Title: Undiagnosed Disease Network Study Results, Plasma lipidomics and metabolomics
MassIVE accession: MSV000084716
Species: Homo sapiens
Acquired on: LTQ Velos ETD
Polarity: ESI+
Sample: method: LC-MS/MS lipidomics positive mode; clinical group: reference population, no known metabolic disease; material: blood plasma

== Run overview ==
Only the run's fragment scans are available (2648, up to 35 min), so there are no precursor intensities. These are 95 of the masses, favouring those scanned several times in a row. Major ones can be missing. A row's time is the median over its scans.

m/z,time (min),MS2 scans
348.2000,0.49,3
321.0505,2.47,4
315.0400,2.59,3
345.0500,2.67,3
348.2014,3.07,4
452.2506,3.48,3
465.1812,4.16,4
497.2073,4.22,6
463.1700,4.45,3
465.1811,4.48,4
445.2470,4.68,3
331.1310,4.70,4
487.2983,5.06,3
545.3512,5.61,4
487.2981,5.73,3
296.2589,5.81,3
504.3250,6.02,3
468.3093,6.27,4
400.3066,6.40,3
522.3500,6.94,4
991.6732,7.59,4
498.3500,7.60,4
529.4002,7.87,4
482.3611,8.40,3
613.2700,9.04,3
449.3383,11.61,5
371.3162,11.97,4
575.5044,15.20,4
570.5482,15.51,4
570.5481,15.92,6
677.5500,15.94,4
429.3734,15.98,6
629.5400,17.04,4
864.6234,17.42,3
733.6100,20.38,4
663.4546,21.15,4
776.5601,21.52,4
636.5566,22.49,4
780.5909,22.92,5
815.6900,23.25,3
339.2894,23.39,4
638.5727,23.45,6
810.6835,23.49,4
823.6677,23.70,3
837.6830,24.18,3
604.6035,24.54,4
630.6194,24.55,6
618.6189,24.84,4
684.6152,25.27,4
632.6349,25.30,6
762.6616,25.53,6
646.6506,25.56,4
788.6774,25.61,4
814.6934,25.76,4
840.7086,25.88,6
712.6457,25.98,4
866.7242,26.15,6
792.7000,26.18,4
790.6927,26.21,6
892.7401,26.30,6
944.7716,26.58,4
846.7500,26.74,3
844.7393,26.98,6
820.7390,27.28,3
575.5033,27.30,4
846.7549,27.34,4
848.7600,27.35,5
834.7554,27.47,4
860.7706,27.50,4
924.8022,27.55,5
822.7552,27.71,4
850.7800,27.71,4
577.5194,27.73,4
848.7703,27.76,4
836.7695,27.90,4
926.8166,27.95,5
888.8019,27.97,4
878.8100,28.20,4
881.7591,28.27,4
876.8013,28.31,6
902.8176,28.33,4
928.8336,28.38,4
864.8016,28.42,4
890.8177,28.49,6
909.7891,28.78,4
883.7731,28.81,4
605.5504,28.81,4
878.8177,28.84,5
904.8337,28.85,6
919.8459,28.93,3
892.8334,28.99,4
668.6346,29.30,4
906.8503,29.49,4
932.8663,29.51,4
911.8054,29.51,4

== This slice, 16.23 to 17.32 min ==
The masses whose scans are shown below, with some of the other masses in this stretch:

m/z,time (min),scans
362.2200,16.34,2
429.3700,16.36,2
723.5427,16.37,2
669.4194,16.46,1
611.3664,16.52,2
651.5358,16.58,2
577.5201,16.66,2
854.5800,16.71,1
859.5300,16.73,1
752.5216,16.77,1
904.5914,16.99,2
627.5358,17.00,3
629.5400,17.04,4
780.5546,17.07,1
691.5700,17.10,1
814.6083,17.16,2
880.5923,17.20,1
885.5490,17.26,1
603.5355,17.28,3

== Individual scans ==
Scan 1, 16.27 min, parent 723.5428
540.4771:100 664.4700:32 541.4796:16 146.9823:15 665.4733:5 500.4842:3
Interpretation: A weak lead: SM 34:2;O2, C39H77N2O6P, [M+Na]+.
Peak assignments:
664.4700 = C36H68NNaO6P+ (loss of C3H9N)
146.9823 = C2H5NaO4P+

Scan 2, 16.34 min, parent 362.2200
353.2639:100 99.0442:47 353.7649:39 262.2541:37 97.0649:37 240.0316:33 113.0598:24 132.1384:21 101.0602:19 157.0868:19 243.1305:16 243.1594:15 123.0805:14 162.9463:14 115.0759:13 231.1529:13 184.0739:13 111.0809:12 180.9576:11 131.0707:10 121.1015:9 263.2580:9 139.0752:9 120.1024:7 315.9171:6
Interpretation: By mass alone: 157.0868 C8H13O3+, 132.1384 C7H18NO+, 131.0707 C6H11O3+, 123.0805 C8H11O+, 121.1015 C9H13+, 120.1024 C5H14NO2+, 115.0759 C6H11O2+, 113.0598 C6H9O2+, 111.0809 C7H11O+, 101.0602 C5H9O2+, 99.0442 C5H7O2+, 97.0649 C6H9O+.

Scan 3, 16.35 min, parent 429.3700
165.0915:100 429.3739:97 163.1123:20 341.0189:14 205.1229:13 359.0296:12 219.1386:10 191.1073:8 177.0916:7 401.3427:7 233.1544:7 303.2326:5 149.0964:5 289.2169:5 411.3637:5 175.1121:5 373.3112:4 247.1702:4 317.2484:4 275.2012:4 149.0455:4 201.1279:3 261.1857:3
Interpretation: By mass alone: 163.1123 C11H15O+, 149.0964 C10H13O+. Formula candidates: C24H49N2O4+ 0.20.

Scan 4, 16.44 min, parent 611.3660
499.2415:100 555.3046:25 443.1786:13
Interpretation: Best ion formula, uncertain: C40H52O3P+. Likely class: Benzene and substituted derivatives.
Chance of each structure for C40H51O3P [M+H]+:
CC(C)(C)c1ccc(OP(Oc2ccc(-c3ccccc3)cc2)Oc2ccc(C(C)(C)C)cc2C(C)(C)C)c(C(C)(C)C)c1 (in silico), p=0.10
other, p=0.90
Peak assignments:
555.3046 = C36H44O3P+ (loss of C4H8)
499.2415 = C32H36O3P+
443.1786 = C28H28O3P+

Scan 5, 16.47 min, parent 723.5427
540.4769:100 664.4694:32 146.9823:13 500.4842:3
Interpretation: A weak lead: SM 34:2;O2, C39H77N2O6P, [M+Na]+.
Peak assignments:
664.4694 = C36H68NNaO6P+ (loss of C3H9N)
146.9823 = C2H5NaO4P+

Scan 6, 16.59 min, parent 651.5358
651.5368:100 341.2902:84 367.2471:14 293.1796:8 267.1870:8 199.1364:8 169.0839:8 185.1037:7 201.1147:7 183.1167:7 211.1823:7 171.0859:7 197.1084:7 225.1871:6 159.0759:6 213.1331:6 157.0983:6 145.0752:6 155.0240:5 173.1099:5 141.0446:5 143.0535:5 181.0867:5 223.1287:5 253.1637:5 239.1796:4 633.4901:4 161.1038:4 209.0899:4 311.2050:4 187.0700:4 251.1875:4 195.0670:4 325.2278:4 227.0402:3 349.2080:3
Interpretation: Composition C43H71O4+; not identified further. A better scan would help confirm this.

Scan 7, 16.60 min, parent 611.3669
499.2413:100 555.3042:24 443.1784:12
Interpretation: Best ion formula, uncertain: C40H52O3P+. Likely class: Benzene and substituted derivatives.
Chance of each structure for C40H51O3P [M+H]+:
CC(C)(C)c1ccc(OP(Oc2ccc(-c3ccccc3)cc2)Oc2ccc(C(C)(C)C)cc2C(C)(C)C)c(C(C)(C)C)c1 (in silico), p=0.10
other, p=0.90
Peak assignments:
555.3042 = C36H44O3P+ (loss of C4H8)
499.2413 = C32H36O3P+
443.1784 = C28H28O3P+

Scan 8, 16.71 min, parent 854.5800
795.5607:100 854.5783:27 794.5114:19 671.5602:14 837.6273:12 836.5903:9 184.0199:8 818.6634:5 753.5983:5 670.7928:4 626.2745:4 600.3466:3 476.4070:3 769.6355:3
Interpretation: Best ion formula, uncertain: C43H85NO13P+. Another ion of the same compound would help confirm this.

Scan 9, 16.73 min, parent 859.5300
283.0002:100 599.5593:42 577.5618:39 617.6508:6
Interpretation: Likely formula C43H81O13P ([M+Na]+, ion C43H81NaO13P+). Likely class: Glycerophospholipids. A better scan would help confirm this.

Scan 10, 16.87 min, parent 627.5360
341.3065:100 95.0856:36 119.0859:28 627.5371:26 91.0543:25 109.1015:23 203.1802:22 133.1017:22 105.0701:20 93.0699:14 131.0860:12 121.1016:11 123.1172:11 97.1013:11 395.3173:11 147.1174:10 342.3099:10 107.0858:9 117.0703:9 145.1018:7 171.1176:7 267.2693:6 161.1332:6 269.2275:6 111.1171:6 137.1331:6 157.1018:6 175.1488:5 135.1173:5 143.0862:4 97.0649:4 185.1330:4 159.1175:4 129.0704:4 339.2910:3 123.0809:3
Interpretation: Best ion formula, uncertain: C41H71O4+.
Peak assignments:
627.5371 = C41H71O4+ precursor
395.3173 = C24H43O4+
341.3065 = C21H41O3+
269.2275 = C20H29+
267.2693 = C18H35O+
203.1802 = C15H23+
185.1330 = C14H17+
175.1488 = C13H19+
171.1176 = C13H15+
161.1332 = C12H17+
159.1175 = C12H15+
157.1018 = C12H13+
147.1174 = C11H15+
145.1018 = C11H13+
143.0862 = C11H11+
137.1331 = C10H17+
135.1173 = C10H15+
133.1017 = C10H13+
131.0860 = C10H11+
129.0704 = C10H9+
123.1172 = C9H15+
121.1016 = C9H13+
119.0859 = C9H11+
117.0703 = C9H9+
111.1171 = C8H15+
109.1015 = C8H13+
107.0858 = C8H11+
105.0701 = C8H9+
97.1013 = C7H13+
97.0649 = C6H9O+
95.0856 = C7H11+
93.0699 = C7H9+
91.0543 = C7H7+

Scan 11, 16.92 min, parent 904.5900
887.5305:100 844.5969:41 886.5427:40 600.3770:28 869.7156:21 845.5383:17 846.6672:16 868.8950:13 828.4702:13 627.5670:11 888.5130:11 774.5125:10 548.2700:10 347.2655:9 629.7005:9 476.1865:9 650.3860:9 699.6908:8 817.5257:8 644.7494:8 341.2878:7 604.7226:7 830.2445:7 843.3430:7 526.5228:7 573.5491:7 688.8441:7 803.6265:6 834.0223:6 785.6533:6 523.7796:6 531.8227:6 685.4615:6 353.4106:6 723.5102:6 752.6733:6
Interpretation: Best ion formula, uncertain: C47H87NO13P+. A better scan would help confirm this.

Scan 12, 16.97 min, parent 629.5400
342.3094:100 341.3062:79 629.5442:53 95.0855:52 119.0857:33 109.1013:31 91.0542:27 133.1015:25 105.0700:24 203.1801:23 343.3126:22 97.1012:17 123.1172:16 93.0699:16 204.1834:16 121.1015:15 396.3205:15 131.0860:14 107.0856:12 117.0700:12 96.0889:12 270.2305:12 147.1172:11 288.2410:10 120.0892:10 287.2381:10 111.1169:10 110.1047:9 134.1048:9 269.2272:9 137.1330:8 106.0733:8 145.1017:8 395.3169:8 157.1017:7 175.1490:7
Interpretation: By mass alone: 157.1017 C12H13+, 147.1172 C11H15+, 145.1017 C11H13+, 137.1330 C10H17+, 133.1015 C10H13+, 131.0860 C10H11+, 123.1172 C9H15+, 121.1015 C9H13+, 119.0857 C9H11+, 117.0700 C9H9+, 111.1169 C8H15+, 109.1013 C8H13+, 107.0856 C8H11+, 105.0700 C8H9+, 97.1012 C7H13+, 95.0855 C7H11+, 93.0699 C7H9+, 91.0542 C7H7+.

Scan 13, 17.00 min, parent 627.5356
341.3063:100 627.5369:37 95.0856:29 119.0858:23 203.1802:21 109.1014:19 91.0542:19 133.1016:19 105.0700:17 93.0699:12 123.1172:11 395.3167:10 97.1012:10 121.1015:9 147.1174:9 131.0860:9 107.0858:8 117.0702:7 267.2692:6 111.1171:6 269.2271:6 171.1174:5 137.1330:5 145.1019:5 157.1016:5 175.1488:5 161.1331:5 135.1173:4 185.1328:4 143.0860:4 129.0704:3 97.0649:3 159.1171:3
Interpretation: Best ion formula, uncertain: C41H71O4+.
Peak assignments:
627.5369 = C41H71O4+ precursor
395.3167 = C24H43O4+
341.3063 = C21H41O3+
269.2271 = C20H29+
267.2692 = C18H35O+
203.1802 = C15H23+
175.1488 = C13H19+
171.1174 = C13H15+
161.1331 = C12H17+
157.1016 = C12H13+
147.1174 = C11H15+
145.1019 = C11H13+
137.1330 = C10H17+
135.1173 = C10H15+
133.1016 = C10H13+
131.0860 = C10H11+
123.1172 = C9H15+
121.1015 = C9H13+
119.0858 = C9H11+
117.0702 = C9H9+
111.1171 = C8H15+
109.1014 = C8H13+
107.0858 = C8H11+
105.0700 = C8H9+
97.1012 = C7H13+
95.0856 = C7H11+
93.0699 = C7H9+
91.0542 = C7H7+

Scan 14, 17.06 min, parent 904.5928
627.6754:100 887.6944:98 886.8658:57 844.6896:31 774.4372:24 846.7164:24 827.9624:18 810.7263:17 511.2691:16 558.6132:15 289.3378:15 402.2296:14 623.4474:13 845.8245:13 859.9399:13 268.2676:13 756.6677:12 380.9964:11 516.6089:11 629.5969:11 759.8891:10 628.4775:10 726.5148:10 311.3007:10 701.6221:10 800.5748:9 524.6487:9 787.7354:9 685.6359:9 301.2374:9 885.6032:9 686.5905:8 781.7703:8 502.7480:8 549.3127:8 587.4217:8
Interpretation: Best ion formula, uncertain: C47H87NO13P+.

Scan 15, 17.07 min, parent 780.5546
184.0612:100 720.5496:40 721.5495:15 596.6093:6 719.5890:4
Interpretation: Probably PC 36:5, C44H78NO8P, as [M+H]+.
Peak assignments:
720.5496 = C43H77O6P+•
184.0612 = C8H10NO4+

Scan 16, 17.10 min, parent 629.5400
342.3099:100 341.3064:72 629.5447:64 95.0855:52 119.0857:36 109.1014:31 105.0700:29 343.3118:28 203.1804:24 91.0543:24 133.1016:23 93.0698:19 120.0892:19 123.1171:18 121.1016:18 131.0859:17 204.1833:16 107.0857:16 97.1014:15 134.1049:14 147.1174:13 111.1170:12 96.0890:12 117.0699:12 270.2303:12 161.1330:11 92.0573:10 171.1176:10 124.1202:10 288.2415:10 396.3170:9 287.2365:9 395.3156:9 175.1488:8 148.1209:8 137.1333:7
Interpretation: By mass alone: 171.1176 C13H15+, 161.1330 C12H17+, 147.1174 C11H15+, 137.1333 C10H17+, 133.1016 C10H13+, 131.0859 C10H11+, 123.1171 C9H15+, 121.1016 C9H13+, 119.0857 C9H11+, 117.0699 C9H9+, 111.1170 C8H15+, 109.1014 C8H13+, 107.0857 C8H11+, 105.0700 C8H9+, 97.1014 C7H13+, 95.0855 C7H11+, 93.0698 C7H9+, 91.0543 C7H7+.

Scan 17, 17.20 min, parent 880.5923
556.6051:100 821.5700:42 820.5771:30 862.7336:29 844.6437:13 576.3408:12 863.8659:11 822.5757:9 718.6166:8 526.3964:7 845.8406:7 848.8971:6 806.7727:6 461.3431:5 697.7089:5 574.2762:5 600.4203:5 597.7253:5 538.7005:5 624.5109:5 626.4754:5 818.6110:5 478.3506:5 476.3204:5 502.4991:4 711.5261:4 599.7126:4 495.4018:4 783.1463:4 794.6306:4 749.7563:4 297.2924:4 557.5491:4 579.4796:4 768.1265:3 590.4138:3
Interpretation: Best ion formula, uncertain: C45H87NO13P+. A better scan would help confirm this.

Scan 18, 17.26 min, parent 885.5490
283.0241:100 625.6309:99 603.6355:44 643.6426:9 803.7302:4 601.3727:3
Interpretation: A weak lead: PI 36:2, C45H83O13P, [M+Na]+. A better scan would help confirm this.

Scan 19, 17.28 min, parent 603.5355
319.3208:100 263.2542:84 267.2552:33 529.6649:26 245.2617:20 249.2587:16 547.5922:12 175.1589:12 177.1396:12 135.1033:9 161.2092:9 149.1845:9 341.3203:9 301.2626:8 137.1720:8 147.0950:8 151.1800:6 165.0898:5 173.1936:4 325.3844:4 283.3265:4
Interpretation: Best ion formula, uncertain: C39H71O4+. A better scan would help confirm this.

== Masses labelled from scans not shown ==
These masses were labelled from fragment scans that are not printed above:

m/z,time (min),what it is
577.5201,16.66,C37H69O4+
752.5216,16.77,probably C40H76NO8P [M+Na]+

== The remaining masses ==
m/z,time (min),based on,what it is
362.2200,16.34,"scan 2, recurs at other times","unlabelled (perhaps background, or a peak's tail)"
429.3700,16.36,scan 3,unlabelled
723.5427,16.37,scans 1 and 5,"tentatively SM 34:2;O2, C39H77N2O6P [M+Na]+"
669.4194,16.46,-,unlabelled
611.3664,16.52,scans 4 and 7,tentatively C40H52O3P+
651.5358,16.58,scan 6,probably C43H71O4+
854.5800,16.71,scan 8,tentatively C43H85NO13P+
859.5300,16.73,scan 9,probably C43H81O13P [M+Na]+
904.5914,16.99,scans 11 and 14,tentatively C47H87NO13P+
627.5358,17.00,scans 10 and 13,tentatively C41H71O4+
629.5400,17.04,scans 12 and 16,unlabelled
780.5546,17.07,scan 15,"likely PC 36:5, C44H78NO8P [M+H]+"
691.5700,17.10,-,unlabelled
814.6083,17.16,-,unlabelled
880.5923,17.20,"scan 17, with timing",probably [M+NH4]+ of the molecule that gives 885.5490 (tentatively PI 36:2)
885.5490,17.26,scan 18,"tentatively PI 36:2, C45H83O13P [M+Na]+"
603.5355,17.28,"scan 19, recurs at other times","tentatively C39H71O4+ (perhaps background, or a peak's tail)"

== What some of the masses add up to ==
- At 17.26 min, 2 masses probably come from one molecule, tentatively PI 36:2 (C45H83O13P): 885.5490 [M+Na]+ and 880.5923 [M+NH4]+.